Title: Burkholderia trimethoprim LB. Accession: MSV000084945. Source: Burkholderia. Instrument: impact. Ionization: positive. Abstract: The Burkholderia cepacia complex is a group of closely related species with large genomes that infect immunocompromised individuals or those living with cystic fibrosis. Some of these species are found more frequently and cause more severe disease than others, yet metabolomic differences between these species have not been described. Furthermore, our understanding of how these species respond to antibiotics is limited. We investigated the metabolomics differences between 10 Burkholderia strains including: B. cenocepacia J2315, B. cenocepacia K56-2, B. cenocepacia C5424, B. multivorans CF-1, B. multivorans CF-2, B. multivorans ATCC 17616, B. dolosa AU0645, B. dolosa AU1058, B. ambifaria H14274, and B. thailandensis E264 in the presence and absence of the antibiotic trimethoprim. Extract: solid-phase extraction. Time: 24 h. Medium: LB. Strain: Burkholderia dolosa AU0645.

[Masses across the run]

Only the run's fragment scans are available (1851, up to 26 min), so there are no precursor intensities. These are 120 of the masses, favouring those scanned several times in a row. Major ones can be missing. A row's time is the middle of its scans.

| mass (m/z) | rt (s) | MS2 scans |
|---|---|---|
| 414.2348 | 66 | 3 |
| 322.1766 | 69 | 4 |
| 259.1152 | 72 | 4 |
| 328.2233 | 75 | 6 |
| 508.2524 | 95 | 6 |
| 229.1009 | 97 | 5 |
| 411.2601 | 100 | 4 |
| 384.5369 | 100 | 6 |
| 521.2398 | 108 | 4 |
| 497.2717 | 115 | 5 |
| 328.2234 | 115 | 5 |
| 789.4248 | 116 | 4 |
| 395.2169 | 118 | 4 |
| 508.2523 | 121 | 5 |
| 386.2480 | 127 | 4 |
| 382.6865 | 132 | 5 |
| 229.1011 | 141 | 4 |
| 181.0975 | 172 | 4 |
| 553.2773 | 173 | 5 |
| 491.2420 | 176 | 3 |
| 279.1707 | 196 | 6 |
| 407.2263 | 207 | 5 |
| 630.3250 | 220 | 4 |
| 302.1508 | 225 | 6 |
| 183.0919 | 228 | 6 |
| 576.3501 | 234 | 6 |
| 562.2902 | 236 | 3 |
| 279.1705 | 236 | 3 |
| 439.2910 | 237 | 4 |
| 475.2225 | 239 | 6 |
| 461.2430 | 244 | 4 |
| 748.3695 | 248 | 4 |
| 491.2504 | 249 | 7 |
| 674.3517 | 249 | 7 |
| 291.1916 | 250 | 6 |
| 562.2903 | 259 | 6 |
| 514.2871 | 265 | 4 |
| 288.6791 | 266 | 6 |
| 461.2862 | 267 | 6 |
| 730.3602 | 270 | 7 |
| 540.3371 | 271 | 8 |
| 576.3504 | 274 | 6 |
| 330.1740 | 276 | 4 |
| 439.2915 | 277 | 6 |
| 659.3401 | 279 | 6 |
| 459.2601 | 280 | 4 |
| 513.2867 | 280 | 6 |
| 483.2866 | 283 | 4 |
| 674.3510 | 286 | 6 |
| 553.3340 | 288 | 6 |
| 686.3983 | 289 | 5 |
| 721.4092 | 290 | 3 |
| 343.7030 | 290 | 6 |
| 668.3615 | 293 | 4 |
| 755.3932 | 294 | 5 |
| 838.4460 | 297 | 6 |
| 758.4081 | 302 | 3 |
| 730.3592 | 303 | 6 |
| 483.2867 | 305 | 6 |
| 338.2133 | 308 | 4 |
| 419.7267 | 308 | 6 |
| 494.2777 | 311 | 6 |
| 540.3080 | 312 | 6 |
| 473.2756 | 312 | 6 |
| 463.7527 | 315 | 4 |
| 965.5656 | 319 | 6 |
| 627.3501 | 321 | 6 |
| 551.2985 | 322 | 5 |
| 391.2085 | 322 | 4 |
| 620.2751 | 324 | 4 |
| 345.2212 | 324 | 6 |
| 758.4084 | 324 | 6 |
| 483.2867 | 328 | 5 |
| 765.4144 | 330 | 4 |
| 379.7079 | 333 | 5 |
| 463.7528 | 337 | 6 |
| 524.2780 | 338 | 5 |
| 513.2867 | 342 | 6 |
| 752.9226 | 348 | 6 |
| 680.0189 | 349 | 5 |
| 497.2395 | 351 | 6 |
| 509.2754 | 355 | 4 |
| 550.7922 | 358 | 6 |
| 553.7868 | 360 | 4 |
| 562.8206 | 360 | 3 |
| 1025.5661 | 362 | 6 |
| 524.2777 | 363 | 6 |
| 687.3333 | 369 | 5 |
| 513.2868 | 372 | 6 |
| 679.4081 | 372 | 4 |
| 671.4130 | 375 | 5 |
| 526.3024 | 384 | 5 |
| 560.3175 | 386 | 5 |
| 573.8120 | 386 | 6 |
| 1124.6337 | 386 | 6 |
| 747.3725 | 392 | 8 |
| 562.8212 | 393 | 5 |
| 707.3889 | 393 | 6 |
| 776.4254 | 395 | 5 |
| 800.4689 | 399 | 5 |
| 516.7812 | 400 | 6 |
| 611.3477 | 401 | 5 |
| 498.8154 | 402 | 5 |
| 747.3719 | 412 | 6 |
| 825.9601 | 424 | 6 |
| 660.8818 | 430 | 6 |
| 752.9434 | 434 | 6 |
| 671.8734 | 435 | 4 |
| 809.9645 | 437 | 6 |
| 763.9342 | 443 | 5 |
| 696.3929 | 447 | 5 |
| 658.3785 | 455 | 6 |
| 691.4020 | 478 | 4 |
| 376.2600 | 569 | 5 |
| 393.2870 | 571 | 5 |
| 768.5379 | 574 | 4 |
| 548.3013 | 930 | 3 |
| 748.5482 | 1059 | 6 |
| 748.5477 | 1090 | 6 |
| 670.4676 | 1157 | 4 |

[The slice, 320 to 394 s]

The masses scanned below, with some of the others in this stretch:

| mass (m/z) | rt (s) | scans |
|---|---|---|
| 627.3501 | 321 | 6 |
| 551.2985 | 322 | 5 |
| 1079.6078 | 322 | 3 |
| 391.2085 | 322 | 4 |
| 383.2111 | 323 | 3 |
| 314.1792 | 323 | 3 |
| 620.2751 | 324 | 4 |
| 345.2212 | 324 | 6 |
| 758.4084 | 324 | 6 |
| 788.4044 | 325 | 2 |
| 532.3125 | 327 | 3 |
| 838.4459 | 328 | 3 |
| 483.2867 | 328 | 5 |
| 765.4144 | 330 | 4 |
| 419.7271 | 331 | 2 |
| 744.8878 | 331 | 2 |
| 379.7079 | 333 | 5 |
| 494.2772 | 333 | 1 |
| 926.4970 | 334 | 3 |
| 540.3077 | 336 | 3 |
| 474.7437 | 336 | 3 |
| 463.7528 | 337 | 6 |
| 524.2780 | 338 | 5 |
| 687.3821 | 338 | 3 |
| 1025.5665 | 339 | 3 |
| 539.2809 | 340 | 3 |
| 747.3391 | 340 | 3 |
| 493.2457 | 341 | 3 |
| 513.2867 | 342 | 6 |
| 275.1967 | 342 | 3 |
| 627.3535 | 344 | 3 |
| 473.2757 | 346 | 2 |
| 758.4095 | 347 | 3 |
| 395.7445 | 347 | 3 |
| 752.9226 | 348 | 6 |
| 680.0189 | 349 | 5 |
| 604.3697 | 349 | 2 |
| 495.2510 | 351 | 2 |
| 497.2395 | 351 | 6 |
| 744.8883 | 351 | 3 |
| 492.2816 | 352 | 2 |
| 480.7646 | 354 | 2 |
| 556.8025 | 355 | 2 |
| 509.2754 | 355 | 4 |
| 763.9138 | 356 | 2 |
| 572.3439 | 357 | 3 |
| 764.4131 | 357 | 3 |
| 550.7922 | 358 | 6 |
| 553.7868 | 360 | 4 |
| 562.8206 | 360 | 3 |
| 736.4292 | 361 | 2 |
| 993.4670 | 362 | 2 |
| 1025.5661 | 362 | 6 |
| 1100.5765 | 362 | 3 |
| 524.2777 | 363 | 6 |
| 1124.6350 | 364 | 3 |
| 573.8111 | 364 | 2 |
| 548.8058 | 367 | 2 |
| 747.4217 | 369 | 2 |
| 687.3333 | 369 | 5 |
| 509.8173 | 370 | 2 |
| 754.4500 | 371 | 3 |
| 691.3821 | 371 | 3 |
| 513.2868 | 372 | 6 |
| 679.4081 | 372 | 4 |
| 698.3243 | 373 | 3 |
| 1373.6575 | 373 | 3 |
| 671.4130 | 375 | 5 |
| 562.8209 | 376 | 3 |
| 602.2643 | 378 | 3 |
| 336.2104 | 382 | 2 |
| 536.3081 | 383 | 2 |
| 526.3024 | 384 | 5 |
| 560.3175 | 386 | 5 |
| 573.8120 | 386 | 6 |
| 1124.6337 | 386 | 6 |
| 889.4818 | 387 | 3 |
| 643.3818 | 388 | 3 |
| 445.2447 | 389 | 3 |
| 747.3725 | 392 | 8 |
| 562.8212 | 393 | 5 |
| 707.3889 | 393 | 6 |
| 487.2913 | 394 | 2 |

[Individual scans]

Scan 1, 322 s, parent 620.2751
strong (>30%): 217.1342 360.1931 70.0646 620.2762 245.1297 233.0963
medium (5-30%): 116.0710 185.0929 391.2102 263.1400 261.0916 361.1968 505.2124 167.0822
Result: Likely formula C29H41N5O8S ([M+H]+, ion C29H42N5O8S+). Likely class: Polypeptides.
Peak assignments: 620.2762: C29H42N5O8S+ precursor; 261.0916: C18H13O2+; 233.0963: C17H13O+; 217.1342: C13H17N2O+; 185.0929: C8H13N2O3+; 167.0822: C8H11N2O2+; 116.0710: C5H10NO2+; 70.0646: C4H8N+
Structure candidates for C29H41N5O8S [M+H]+, most likely first: CSCCC(NC(=O)C(N)CCC(=O)O)C(=O)N1CCCC1C(=O)NC(Cc1ccccc1)C(=O)N1CCCC1C(=O)O (in silico), p=22%; not listed, p=78%

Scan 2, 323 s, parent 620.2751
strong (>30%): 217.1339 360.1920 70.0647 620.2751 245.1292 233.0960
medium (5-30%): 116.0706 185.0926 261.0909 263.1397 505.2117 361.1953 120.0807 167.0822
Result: Likely formula C29H41N5O8S ([M+H]+, ion C29H42N5O8S+). Likely class: Polypeptides.
Peak assignments: 620.2751: C29H42N5O8S+ precursor; 505.2117: C24H33N4O6S+; 263.1397: C14H19N2O3+; 245.1292: C14H17N2O2+; 217.1339: C13H17N2O+; 185.0926: C8H13N2O3+; 167.0822: C8H11N2O2+; 120.0807: C8H10N+; 116.0706: C5H10NO2+; 70.0647: C4H8N+
Structure candidates for C29H41N5O8S [M+H]+, most likely first: CSCCC(NC(=O)C(N)CCC(=O)O)C(=O)N1CCCC1C(=O)NC(Cc1ccccc1)C(=O)N1CCCC1C(=O)O (in silico), p=22%; not listed, p=78%

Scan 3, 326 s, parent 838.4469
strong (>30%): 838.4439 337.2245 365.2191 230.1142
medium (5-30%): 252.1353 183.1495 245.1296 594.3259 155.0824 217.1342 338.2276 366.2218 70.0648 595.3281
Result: Likely formula C41H59N9O10 ([M+H]+, ion C41H60N9O10+). Likely class: Peptidomimetics.
Peak assignments: 838.4439: C41H60N9O10+ precursor; 252.1353: C14H20O4+•; 217.1342: C13H17N2O+; 183.1495: C10H19N2O+; 155.0824: C7H11N2O2+; 70.0648: C4H8N+
Structure candidates for C41H59N9O10 [M+H]+, most likely first: CCC(C)C(NC(=O)C1CCCN1C(=O)CNC(=O)C1CCCN1C(=O)C(Cc1ccccc1)NC(=O)C1CCCN1)C(=O)N1CCCC1C(=O)NC(CC(N)=O)C(=O)O, p=43%; CC(C)CC(NC(=O)C1CCCN1C(=O)CNC(=O)C1CCCN1C(=O)C(Cc1ccccc1)NC(=O)C1CCCN1)C(=O)N1CCCC1C(=O)NC(CC(N)=O)C(=O)O (in silico), p=3%; not listed, p=54%

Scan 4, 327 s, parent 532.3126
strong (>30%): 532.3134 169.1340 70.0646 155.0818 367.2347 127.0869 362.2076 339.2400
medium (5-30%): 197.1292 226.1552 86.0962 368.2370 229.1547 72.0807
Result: Likely formula C27H41N5O6 ([M+H]+, ion C27H42N5O6+). Likely class: Polypeptides.
Peak assignments: 532.3134: C27H42N5O6+ precursor; 367.2347: C18H31N4O4+; 362.2076: C19H28N3O4+; 229.1547: C11H21N2O3+; 226.1552: C11H20N3O2+; 197.1292: C10H17N2O2+; 169.1340: C9H17N2O+; 155.0818: C7H11N2O2+; 127.0869: C6H11N2O+; 86.0962: C5H12N+; 72.0807: C4H10N+; 70.0646: C4H8N+

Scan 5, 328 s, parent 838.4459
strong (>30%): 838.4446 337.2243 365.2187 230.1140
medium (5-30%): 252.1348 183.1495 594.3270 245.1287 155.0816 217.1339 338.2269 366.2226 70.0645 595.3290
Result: Likely formula C41H59N9O10 ([M+H]+, ion C41H60N9O10+). Likely class: Peptidomimetics.
Peak assignments: 838.4446: C41H60N9O10+ precursor; 252.1348: C12H18N3O3+; 245.1287: C14H17N2O2+; 217.1339: C13H17N2O+; 183.1495: C10H19N2O+; 155.0816: C7H11N2O2+; 70.0645: C4H8N+
Structure candidates for C41H59N9O10 [M+H]+, most likely first: CCC(C)C(NC(=O)C1CCCN1C(=O)CNC(=O)C1CCCN1C(=O)C(Cc1ccccc1)NC(=O)C1CCCN1)C(=O)N1CCCC1C(=O)NC(CC(N)=O)C(=O)O, p=43%; CC(C)CC(NC(=O)C1CCCN1C(=O)CNC(=O)C1CCCN1C(=O)C(Cc1ccccc1)NC(=O)C1CCCN1)C(=O)N1CCCC1C(=O)NC(CC(N)=O)C(=O)O (in silico), p=3%; not listed, p=54%

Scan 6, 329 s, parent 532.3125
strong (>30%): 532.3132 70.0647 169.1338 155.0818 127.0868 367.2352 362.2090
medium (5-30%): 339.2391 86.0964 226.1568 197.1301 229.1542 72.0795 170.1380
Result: Likely formula C27H41N5O6 ([M+H]+, ion C27H42N5O6+). Likely class: Polypeptides.
Peak assignments: 532.3132: C27H42N5O6+ precursor; 362.2090: C21H30O5+•; 339.2391: C17H31N4O3+; 229.1542: C11H21N2O3+; 169.1338: C9H17N2O+; 155.0818: C7H11N2O2+; 127.0868: C6H11N2O+; 86.0964: C5H12N+; 70.0647: C4H8N+

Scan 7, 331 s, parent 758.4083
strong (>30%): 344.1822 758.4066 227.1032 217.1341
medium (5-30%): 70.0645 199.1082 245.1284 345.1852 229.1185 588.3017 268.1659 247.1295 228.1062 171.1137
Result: Likely formula C37H55N7O10 ([M+H]+, ion C37H56N7O10+). Likely class: Carboxylic acids and derivatives.
Peak assignments: 758.4066: C37H56N7O10+ precursor; 588.3017: C29H42N5O8+; 268.1659: C13H22N3O3+; 245.1284: C14H17N2O2+; 217.1341: C13H17N2O+; 199.1082: C9H15N2O3+; 70.0645: C4H8N+
Structure candidates for C37H55N7O10 [M+H]+, most likely first: CC(NC(=O)C(N)C(C)C)C(=O)N1CCCC1C(=O)NC(Cc1ccccc1)C(=O)N1CCCC1C(=O)NC(CCC(=O)O)C(=O)NC(C(=O)O)C(C)C (in silico), p=22%; not listed, p=78%

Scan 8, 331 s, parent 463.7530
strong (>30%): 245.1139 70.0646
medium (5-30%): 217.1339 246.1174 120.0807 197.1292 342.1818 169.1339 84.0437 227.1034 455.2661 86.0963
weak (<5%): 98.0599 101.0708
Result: Small ions: 169.1339 C9H17N2O+, 120.0807 C8H10N+, 86.0963 C5H12N+, 84.0437 C4H6NO+, 70.0646 C4H8N+.

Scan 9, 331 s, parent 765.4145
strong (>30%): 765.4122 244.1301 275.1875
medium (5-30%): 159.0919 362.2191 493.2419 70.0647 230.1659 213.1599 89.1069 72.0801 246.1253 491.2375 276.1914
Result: Ion formula probably C35H57N8O11+.
Peak assignments: 765.4122: C35H57N8O11+ precursor; 362.2191: C18H28N5O3+; 246.1253: C15H18O3+•; 244.1301: C11H14N7+; 230.1659: C14H20N3+; 213.1599: C11H21N2O2+; 159.0919: C10H11N2+; 89.1069: C4H13N2+; 72.0801: C4H10N+; 70.0647: C4H8N+

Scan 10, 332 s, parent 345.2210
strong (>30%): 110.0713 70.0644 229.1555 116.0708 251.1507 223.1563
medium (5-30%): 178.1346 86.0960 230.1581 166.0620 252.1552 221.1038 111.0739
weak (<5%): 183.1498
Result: Small ions: 116.0708 C5H10NO2+, 110.0713 C5H8N3+, 86.0960 C5H12N+.

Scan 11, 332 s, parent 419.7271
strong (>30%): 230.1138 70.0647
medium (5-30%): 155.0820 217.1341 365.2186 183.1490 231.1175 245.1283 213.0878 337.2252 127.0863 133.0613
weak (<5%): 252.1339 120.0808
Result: Small ions: 155.0820 C7H11N2O2+, 127.0863 C6H11N2O+, 70.0647 C4H8N+.

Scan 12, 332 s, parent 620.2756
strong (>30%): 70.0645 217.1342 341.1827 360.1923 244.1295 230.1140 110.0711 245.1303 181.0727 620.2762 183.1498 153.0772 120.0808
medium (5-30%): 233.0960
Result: Likely formula C29H41N5O8S ([M+H]+, ion C29H42N5O8S+). Likely class: Polypeptides.
Peak assignments: 620.2762: C29H42N5O8S+ precursor; 360.1923: C19H26N3O4+; 244.1295: C10H18N3O4+; 230.1140: C9H16N3O4+; 217.1342: C13H17N2O+; 183.1498: C10H19N2O+; 181.0727: C7H9N4O2+; 153.0772: C6H9N4O+; 120.0808: C8H10N+; 110.0711: C5H8N3+; 70.0645: C4H8N+
Structure candidates for C29H41N5O8S [M+H]+, most likely first: CSCCC(NC(=O)C(N)CCC(=O)O)C(=O)N1CCCC1C(=O)NC(Cc1ccccc1)C(=O)N1CCCC1C(=O)O (in silico), p=22%; not listed, p=78%

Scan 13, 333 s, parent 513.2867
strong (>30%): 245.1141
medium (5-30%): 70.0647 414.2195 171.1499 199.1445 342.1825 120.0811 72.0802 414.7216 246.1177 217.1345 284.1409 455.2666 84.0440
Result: Small ions: 120.0811 C8H10N+, 84.0440 C4H6NO+, 72.0802 C4H10N+, 70.0647 C4H8N+.

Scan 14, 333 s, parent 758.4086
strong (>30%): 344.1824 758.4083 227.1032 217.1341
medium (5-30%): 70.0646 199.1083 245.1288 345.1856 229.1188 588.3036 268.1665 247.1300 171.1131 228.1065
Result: Likely formula C37H55N7O10 ([M+H]+, ion C37H56N7O10+). Likely class: Carboxylic acids and derivatives.
Peak assignments: 758.4083: C37H56N7O10+ precursor; 268.1665: C15H24O4+•; 247.1300: C11H15N6O+; 245.1288: C14H17N2O2+; 217.1341: C13H17N2O+; 199.1083: C9H15N2O3+; 171.1131: C8H15N2O2+; 70.0646: C4H8N+
Structure candidates for C37H55N7O10 [M+H]+, most likely first: CC(NC(=O)C(N)C(C)C)C(=O)N1CCCC1C(=O)NC(Cc1ccccc1)C(=O)N1CCCC1C(=O)NC(CCC(=O)O)C(=O)NC(C(=O)O)C(C)C (in silico), p=22%; not listed, p=78%

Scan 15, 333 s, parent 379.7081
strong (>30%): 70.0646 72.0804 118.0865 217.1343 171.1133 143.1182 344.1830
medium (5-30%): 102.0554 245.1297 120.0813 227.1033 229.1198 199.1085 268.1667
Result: Small ions: 143.1182 C7H15N2O+, 120.0813 C8H10N+, 118.0865 C5H12NO2+, 102.0554 C4H8NO2+, 72.0804 C4H10N+, 70.0646 C4H8N+.

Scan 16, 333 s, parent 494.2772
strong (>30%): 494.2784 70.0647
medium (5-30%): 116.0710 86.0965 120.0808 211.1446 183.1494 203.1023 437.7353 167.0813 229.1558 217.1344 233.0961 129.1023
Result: Ion formula probably C27H36N5O4+. Another ion of the same compound would help confirm this.
Peak assignments: 494.2784: C27H36N5O4+ precursor; 233.0961: C17H13O+; 217.1344: C13H17N2O+; 211.1446: C11H19N2O2+; 203.1023: C8H15N2O4+; 183.1494: C10H19N2O+; 167.0813: C8H11N2O2+; 129.1023: C6H13N2O+; 120.0808: C8H10N+; 116.0710: C5H10NO2+; 86.0965: C5H12N+; 70.0647: C4H8N+

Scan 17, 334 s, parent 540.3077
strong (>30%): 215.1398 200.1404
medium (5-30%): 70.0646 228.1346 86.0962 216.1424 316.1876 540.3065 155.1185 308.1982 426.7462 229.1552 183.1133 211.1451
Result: Small ions: 86.0962 C5H12N+, 70.0646 C4H8N+.

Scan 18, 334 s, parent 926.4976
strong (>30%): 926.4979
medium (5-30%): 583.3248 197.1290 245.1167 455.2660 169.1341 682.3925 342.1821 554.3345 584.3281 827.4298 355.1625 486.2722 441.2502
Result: Ion formula probably C45H68N9O12+.
Peak assignments: 926.4979: C45H68N9O12+ precursor; 827.4298: C40H59N8O11+ (loss of C5H9NO); 355.1625: C16H19N8O2+; 245.1167: C15H17O3+; 197.1290: C10H17N2O2+; 169.1341: C9H17N2O+
Structure candidates for C45H67N9O12 [M+H]+, most likely first: CCC(C)C(NC(=O)C(Cc1ccccc1)NC(=O)C1CCCN1C(=O)C1CCCN1C(=O)C(N)C(C)C)C(=O)NC(CCC(N)=O)C(=O)N1CCCC1C(=O)NC(CCC(=O)O)C(=O)O, p=11%; CC(C)CC(NC(=O)C(Cc1ccccc1)NC(=O)C1CCCN1C(=O)C1CCCN1C(=O)C(N)C(C)C)C(=O)NC(CCC(N)=O)C(=O)N1CCCC1C(=O)NC(CCC(=O)O)C(=O)O (in silico), p=3%; not listed, p=86%

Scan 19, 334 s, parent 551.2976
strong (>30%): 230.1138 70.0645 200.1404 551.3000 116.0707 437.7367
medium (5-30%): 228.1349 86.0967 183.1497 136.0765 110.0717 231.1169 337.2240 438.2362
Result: Small ions: 116.0707 C5H10NO2+, 86.0967 C5H12N+, 70.0645 C4H8N+.

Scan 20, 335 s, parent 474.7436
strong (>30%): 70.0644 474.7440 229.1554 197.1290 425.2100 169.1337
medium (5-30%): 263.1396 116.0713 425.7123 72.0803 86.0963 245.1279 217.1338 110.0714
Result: Small ions: 169.1337 C9H17N2O+, 110.0714 C5H8N3+, 86.0963 C5H12N+, 72.0803 C4H10N+.

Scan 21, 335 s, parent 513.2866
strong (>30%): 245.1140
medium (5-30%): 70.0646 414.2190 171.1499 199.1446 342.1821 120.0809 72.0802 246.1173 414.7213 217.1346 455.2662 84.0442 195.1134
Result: Small ions: 120.0809 C8H10N+, 84.0442 C4H6NO+, 72.0802 C4H10N+, 70.0646 C4H8N+.

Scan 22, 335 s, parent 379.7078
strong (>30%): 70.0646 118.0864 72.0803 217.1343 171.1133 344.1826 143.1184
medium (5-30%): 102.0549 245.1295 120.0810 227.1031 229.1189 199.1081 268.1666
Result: Small ions: 143.1184 C7H15N2O+, 120.0810 C8H10N+, 118.0864 C5H12NO2+, 102.0549 C4H8NO2+, 72.0803 C4H10N+, 70.0646 C4H8N+.

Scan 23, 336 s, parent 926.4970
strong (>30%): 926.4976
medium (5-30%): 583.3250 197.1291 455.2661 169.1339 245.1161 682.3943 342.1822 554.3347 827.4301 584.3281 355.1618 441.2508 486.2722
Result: Ion formula probably C45H68N9O12+.
Peak assignments: 926.4976: C45H68N9O12+ precursor; 827.4301: C40H59N8O11+ (loss of C5H9NO); 245.1161: C15H17O3+; 197.1291: C10H17N2O2+; 169.1339: C9H17N2O+
Structure candidates for C45H67N9O12 [M+H]+, most likely first: CCC(C)C(NC(=O)C(Cc1ccccc1)NC(=O)C1CCCN1C(=O)C1CCCN1C(=O)C(N)C(C)C)C(=O)NC(CCC(N)=O)C(=O)N1CCCC1C(=O)NC(CCC(=O)O)C(=O)O, p=11%; CC(C)CC(NC(=O)C(Cc1ccccc1)NC(=O)C1CCCN1C(=O)C1CCCN1C(=O)C(N)C(C)C)C(=O)NC(CCC(N)=O)C(=O)N1CCCC1C(=O)NC(CCC(=O)O)C(=O)O (in silico), p=3%; not listed, p=86%

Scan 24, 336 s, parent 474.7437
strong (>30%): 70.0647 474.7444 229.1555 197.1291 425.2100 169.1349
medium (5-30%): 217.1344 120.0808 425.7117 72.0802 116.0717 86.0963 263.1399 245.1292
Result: Small ions: 120.0808 C8H10N+, 86.0963 C5H12N+, 72.0802 C4H10N+, 70.0647 C4H8N+.

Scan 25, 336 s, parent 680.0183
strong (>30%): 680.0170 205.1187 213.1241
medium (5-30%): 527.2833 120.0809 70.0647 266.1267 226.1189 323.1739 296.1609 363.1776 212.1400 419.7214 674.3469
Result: Small ions: 120.0809 C8H10N+, 70.0647 C4H8N+.

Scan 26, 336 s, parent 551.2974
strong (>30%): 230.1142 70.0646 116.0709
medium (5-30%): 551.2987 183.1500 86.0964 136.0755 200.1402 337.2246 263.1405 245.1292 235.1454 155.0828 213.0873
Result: Small ions: 136.0755 C8H10NO+, 116.0709 C5H10NO2+, 86.0964 C5H12N+, 70.0646 C4H8N+.

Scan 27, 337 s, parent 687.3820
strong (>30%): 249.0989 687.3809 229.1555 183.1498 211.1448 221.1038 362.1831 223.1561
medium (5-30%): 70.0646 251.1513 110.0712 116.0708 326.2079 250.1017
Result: Likely formula C33H50N8O8 ([M+H]+, ion C33H51N8O8+). Likely class: Polypeptides.
Peak assignments: 687.3809: C33H51N8O8+ precursor; 251.1513: C14H21NO3+•; 249.0989: C11H13N4O3+; 223.1561: C11H19N4O+; 221.1038: C10H13N4O2+; 211.1448: C11H19N2O2+; 183.1498: C10H19N2O+; 116.0708: C5H10NO2+; 110.0712: C5H8N3+; 70.0646: C4H8N+

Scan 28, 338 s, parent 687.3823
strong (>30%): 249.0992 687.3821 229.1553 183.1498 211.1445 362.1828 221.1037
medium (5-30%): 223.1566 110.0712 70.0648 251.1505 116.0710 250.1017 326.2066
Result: Likely formula C33H50N8O8 ([M+H]+, ion C33H51N8O8+).
Peak assignments: 687.3821: C33H51N8O8+ precursor; 362.1828: C17H24N5O4+; 326.2066: C16H28N3O4+; 251.1505: C12H19N4O2+; 249.0992: C13H15NO4+•; 229.1553: C11H21N2O3+; 223.1566: C13H21NO2+•; 221.1037: C10H13N4O2+; 211.1445: C11H19N2O2+; 183.1498: C10H19N2O+; 116.0710: C5H10NO2+; 110.0712: C5H8N3+; 70.0648: C4H8N+

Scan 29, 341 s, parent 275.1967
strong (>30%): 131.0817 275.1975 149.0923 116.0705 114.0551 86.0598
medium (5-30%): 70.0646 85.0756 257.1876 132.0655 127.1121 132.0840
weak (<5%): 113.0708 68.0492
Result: Likely formula C13H26N2O4 ([M+H]+, ion C13H27N2O4+). Likely class: Carboxylic acids and derivatives.
Peak assignments: 275.1975: C13H27N2O4+ precursor; 149.0923: C5H13N2O3+; 132.0655: C5H10NO3+; 131.0817: C5H11N2O2+; 127.1121: C8H15O+; 116.0705: C5H10NO2+; 114.0551: C5H8NO2+; 86.0598: C4H8NO+; 85.0756: C4H9N2+; 70.0646: C4H8N+
Structure candidates for C13H26N2O4 [M+H]+, most likely first: CCCCCCCC(=O)N(O)CCCC(N)C(=O)O (in silico), p=13%; not listed, p=87%

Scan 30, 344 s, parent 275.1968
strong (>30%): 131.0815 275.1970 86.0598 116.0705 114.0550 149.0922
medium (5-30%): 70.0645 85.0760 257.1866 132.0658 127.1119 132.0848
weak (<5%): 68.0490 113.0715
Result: Likely formula C13H26N2O4 ([M+H]+, ion C13H27N2O4+).
Peak assignments: 275.1970: C13H27N2O4+ precursor; 257.1866: C13H25N2O3+ (loss of H2O); 149.0922: C5H13N2O3+; 132.0658: C5H10NO3+; 131.0815: C5H11N2O2+; 127.1119: C8H15O+; 116.0705: C5H10NO2+; 114.0550: C5H8NO2+; 86.0598: C4H8NO+; 85.0760: C4H9N2+; 70.0645: C4H8N+; 68.0490: C4H6N+
Structure candidates for C13H26N2O4 [M+H]+, most likely first: CCCCCCCC(=O)N(O)CCCC(N)C(=O)O (in silico), p=13%; not listed, p=87%

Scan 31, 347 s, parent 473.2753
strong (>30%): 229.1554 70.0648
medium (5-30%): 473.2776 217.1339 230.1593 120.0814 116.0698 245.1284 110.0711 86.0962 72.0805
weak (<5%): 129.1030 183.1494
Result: Composition C25H37N4O5+; not identified further. Likely class: Polypeptides.
Peak assignments: 473.2776: C25H37N4O5+ precursor; 245.1284: C14H17N2O2+; 229.1554: C11H21N2O3+; 217.1339: C13H17N2O+; 183.1494: C10H19N2O+; 129.1030: C6H13N2O+; 120.0814: C8H10N+; 116.0698: C5H10NO2+; 110.0711: C5H8N3+; 86.0962: C5H12N+; 72.0805: C4H10N+; 70.0648: C4H8N+

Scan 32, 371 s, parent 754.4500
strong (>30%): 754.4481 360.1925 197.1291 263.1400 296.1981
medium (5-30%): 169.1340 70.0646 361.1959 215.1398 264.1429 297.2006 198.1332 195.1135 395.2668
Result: Likely formula C39H59N7O8 ([M+H]+, ion C39H60N7O8+). Likely class: Polypeptides.
Peak assignments: 754.4481: C39H60N7O8+ precursor; 215.1398: C10H19N2O3+; 197.1291: C10H17N2O2+; 195.1135: C10H15N2O2+; 169.1340: C9H17N2O+; 70.0646: C4H8N+
Structure candidates for C39H59N7O8 [M+H]+, most likely first: CC(C)C(N)C(=O)N1CCCC1C(=O)NC(C(=O)NC(C(=O)N1CCCC1C(=O)N1CCCC1C(=O)NC(Cc1ccccc1)C(=O)O)C(C)C)C(C)C (in silico), p=12%; not listed, p=88%

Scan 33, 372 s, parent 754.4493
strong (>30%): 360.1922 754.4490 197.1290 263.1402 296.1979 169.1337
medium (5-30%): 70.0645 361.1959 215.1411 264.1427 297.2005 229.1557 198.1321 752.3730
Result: Likely formula C39H59N7O8 ([M+H]+, ion C39H60N7O8+). Likely class: Polypeptides.
Peak assignments: 754.4490: C39H60N7O8+ precursor; 296.1979: C17H28O4+•; 215.1411: C13H17N3+•; 197.1290: C10H17N2O2+; 169.1337: C9H17N2O+; 70.0645: C4H8N+
Structure candidates for C39H59N7O8 [M+H]+, most likely first: CC(C)C(N)C(=O)N1CCCC1C(=O)NC(C(=O)NC(C(=O)N1CCCC1C(=O)N1CCCC1C(=O)NC(Cc1ccccc1)C(=O)O)C(C)C)C(C)C (in silico), p=12%; not listed, p=88%

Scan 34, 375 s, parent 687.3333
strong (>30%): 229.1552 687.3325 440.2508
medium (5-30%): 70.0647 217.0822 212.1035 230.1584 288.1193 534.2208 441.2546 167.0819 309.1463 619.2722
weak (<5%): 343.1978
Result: C35H41F2N10O3+ fits the precursor's mass; [M+H]+ of C35H40F2N10O3. Structure not assigned.
Peak assignments: 687.3325: C35H41F2N10O3+ precursor; 229.1552: C11H21N2O3+; 212.1035: C9H14N3O3+; 70.0647: C4H8N+

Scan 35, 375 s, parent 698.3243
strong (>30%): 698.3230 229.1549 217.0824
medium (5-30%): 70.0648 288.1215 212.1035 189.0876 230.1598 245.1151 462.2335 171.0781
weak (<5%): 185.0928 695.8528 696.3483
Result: Formula only (level 4): C36H40FN9O5, [M+H]+.
Peak assignments: 698.3230: C36H41FN9O5+ precursor; 462.2335: C31H29FN3+; 288.1215: C9H15FN7O3+; 229.1549: C11H21N2O3+; 70.0648: C4H8N+

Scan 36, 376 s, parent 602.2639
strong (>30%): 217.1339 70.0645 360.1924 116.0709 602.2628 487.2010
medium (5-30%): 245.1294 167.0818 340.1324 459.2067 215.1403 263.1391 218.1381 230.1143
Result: Likely formula C29H39N5O7S ([M+H]+, ion C29H40N5O7S+). Likely class: Polypeptides.
Peak assignments: 602.2628: C29H40N5O7S+ precursor; 487.2010: C24H31N4O5S+; 459.2067: C23H31N4O4S+; 360.1924: C19H26N3O4+; 340.1324: C15H22N3O4S+; 263.1391: C14H19N2O3+; 217.1339: C13H17N2O+; 167.0818: C8H11N2O2+; 116.0709: C5H10NO2+; 70.0645: C4H8N+
Structure candidates for C29H39N5O7S [M+H]+, most likely first: CSCCC(NC(=O)C1CCC(=O)N1)C(=O)N1CCCC1C(=O)NC(Cc1ccccc1)C(=O)N1CCCC1C(=O)O (in silico), p=17%; not listed, p=83%

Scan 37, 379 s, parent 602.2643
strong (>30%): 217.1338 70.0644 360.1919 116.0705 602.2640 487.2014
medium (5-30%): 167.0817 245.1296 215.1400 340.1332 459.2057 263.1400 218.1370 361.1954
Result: Likely formula C29H39N5O7S ([M+H]+, ion C29H40N5O7S+). Likely class: Polypeptides.
Peak assignments: 602.2640: C29H40N5O7S+ precursor; 487.2014: C24H31N4O5S+; 459.2057: C23H31N4O4S+; 340.1332: C15H22N3O4S+; 217.1338: C13H17N2O+; 167.0817: C8H11N2O2+; 116.0705: C5H10NO2+; 70.0644: C4H8N+
Structure candidates for C29H39N5O7S [M+H]+, most likely first: CSCCC(NC(=O)C1CCC(=O)N1)C(=O)N1CCCC1C(=O)NC(Cc1ccccc1)C(=O)N1CCCC1C(=O)O (in silico), p=17%; not listed, p=83%

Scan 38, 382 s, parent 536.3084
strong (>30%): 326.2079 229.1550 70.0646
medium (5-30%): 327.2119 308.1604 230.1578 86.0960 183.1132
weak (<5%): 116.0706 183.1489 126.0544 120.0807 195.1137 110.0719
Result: Likely formula C26H41N5O7 ([M+H]+, ion C26H42N5O7+). Likely class: Polypeptides.
Peak assignments: 326.2079: C16H28N3O4+; 308.1604: C15H22N3O4+; 229.1550: C11H21N2O3+; 183.1132: C9H15N2O2+; 116.0706: C5H10NO2+; 86.0960: C5H12N+; 70.0646: C4H8N+
Structure candidates for C26H41N5O7 [M+H]+, most likely first: CC(C)CC(NC(=O)C1CCCN1C(=O)C1CCCN1C(=O)C(NC(=O)C1CCC(=O)N1)C(C)C)C(=O)O (in silico), p=8%; CCC(C)C(NC(=O)C1CCCN1C(=O)C1CCCN1C(=O)C(NC(=O)C1CCC(=O)N1)C(C)C)C(=O)O (in silico), p=5%; not listed, p=87%

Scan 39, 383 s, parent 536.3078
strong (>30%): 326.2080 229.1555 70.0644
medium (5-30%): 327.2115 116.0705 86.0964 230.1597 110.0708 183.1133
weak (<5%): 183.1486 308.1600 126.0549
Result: Likely formula C26H41N5O7 ([M+H]+, ion C26H42N5O7+).
Peak assignments: 326.2080: C16H28N3O4+; 308.1600: C15H22N3O4+; 229.1555: C11H21N2O3+; 183.1486: C10H19N2O+; 183.1133: C9H15N2O2+; 126.0549: C6H8NO2+; 116.0705: C5H10NO2+; 110.0708: C5H8N3+; 86.0964: C5H12N+; 70.0644: C4H8N+
Structure candidates for C26H41N5O7 [M+H]+, most likely first: CC(C)CC(NC(=O)C1CCCN1C(=O)C1CCCN1C(=O)C(NC(=O)C1CCC(=O)N1)C(C)C)C(=O)O (in silico), p=8%; CCC(C)C(NC(=O)C1CCCN1C(=O)C1CCCN1C(=O)C(NC(=O)C1CCC(=O)N1)C(C)C)C(=O)O (in silico), p=5%; not listed, p=87%

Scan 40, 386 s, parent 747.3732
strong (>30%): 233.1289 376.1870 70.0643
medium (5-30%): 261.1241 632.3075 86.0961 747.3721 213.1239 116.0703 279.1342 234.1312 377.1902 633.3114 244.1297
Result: Likely formula C39H50N6O9 ([M+H]+, ion C39H51N6O9+). Likely class: Polypeptides.
Peak assignments: 747.3721: C39H51N6O9+ precursor; 632.3075: C34H42N5O7+; 376.1870: C19H26N3O5+; 261.1241: C14H17N2O3+; 244.1297: C10H18N3O4+; 233.1289: C13H17N2O2+; 213.1239: C10H17N2O3+; 116.0703: C5H10NO2+; 86.0961: C5H12N+; 70.0643: C4H8N+
Structure candidates for C39H50N6O9 [M+H]+, most likely first: CC(C)CC(NC(=O)C(Cc1ccccc1)NC(=O)C1CCC(=O)N1)C(=O)N1CCCC1C(=O)NC(Cc1ccc(O)cc1)C(=O)N1CCCC1C(=O)O (in silico), p=16%; not listed, p=84%

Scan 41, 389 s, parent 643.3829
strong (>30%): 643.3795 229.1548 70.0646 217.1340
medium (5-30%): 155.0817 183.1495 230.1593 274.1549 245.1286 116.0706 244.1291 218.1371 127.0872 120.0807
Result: Likely formula C33H50N6O7 ([M+H]+, ion C33H51N6O7+).
Peak assignments: 643.3795: C33H51N6O7+ precursor; 274.1549: C15H20N3O2+; 245.1286: C14H17N2O2+; 244.1291: C10H18N3O4+; 229.1548: C11H21N2O3+; 217.1340: C13H17N2O+; 183.1495: C10H19N2O+; 155.0817: C7H11N2O2+; 127.0872: C6H11N2O+; 120.0807: C8H10N+; 116.0706: C5H10NO2+; 70.0646: C4H8N+

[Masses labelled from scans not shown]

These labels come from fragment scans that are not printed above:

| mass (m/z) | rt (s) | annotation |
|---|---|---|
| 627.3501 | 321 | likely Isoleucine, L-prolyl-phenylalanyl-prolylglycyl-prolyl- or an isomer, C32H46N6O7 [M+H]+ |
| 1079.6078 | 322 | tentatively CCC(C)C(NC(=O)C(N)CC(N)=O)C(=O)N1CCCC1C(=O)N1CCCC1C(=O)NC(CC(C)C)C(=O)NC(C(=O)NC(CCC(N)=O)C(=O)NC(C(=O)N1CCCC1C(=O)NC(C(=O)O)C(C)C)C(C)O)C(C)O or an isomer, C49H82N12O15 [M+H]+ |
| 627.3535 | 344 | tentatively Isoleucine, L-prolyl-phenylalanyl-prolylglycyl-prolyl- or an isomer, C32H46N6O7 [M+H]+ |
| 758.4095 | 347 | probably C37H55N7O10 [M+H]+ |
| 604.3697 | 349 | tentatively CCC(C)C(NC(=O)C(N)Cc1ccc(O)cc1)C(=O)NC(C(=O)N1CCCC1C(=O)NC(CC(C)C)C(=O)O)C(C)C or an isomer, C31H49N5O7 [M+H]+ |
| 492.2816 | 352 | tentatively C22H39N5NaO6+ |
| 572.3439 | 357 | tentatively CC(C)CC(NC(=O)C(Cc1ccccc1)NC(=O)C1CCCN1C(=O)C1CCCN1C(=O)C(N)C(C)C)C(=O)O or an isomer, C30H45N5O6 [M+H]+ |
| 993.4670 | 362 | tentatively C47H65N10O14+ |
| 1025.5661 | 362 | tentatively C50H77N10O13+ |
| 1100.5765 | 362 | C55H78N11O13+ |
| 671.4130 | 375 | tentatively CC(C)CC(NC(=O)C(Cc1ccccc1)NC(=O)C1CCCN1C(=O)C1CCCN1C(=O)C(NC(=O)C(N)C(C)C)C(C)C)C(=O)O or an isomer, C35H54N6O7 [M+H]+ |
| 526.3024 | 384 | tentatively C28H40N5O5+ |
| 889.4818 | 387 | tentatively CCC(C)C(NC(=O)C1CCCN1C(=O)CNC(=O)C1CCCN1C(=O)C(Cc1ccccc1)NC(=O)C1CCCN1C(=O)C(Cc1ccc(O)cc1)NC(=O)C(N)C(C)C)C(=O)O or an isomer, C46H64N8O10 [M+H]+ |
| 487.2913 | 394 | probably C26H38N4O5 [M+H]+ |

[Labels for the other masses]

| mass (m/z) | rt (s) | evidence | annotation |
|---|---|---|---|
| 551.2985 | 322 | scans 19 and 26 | unknown |
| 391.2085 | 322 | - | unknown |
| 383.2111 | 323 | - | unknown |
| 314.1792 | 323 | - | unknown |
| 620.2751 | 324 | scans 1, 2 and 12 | probably C29H41N5O8S [M+H]+ |
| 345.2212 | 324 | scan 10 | unknown |
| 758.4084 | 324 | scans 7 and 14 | probably C37H55N7O10 [M+H]+ |
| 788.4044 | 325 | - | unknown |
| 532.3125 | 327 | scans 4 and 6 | probably C27H41N5O6 [M+H]+ |
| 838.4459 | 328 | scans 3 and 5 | probably C41H59N9O10 [M+H]+ |
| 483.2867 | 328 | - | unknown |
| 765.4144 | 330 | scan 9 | tentatively C35H57N8O11+ |
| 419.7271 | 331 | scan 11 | unknown |
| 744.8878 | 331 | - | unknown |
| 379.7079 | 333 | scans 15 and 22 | unknown |
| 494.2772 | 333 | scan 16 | tentatively C27H36N5O4+ |
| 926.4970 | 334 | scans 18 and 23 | tentatively C45H68N9O12+ |
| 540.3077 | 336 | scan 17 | unknown |
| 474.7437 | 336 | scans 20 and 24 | unknown |
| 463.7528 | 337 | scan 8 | unknown |
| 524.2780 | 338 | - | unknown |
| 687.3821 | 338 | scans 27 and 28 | probably C33H50N8O8 [M+H]+ |
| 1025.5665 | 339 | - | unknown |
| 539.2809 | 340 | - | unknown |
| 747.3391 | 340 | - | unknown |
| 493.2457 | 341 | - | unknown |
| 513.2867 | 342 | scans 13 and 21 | unknown |
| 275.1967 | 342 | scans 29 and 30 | probably C13H26N2O4 [M+H]+ |
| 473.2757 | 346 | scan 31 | C25H37N4O5+ |
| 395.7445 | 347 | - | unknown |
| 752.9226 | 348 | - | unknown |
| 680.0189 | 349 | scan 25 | unknown |
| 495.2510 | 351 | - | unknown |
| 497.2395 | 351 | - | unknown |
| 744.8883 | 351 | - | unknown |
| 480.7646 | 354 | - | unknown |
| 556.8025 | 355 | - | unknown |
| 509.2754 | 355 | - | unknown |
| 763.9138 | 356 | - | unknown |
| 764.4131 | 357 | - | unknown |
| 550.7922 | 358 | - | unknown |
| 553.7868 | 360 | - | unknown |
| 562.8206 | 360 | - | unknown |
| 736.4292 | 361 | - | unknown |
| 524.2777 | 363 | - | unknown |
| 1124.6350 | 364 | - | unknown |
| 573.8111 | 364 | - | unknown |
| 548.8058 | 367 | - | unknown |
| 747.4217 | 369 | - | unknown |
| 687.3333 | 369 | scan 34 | probably C35H40F2N10O3 [M+H]+ |
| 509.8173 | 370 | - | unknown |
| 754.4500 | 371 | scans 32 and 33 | probably C39H59N7O8 [M+H]+ |
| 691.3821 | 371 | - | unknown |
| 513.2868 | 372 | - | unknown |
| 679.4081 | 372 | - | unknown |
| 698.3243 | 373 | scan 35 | probably C36H40FN9O5 [M+H]+ |
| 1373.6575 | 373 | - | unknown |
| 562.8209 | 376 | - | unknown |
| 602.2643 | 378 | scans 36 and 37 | probably C29H39N5O7S [M+H]+ |
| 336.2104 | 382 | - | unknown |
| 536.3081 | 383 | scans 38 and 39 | probably C26H41N5O7 [M+H]+ |
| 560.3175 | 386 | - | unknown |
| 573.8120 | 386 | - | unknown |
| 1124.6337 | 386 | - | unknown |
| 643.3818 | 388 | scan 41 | probably C33H50N6O7 [M+H]+ |
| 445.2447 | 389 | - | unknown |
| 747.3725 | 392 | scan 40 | probably C39H50N6O9 [M+H]+ |
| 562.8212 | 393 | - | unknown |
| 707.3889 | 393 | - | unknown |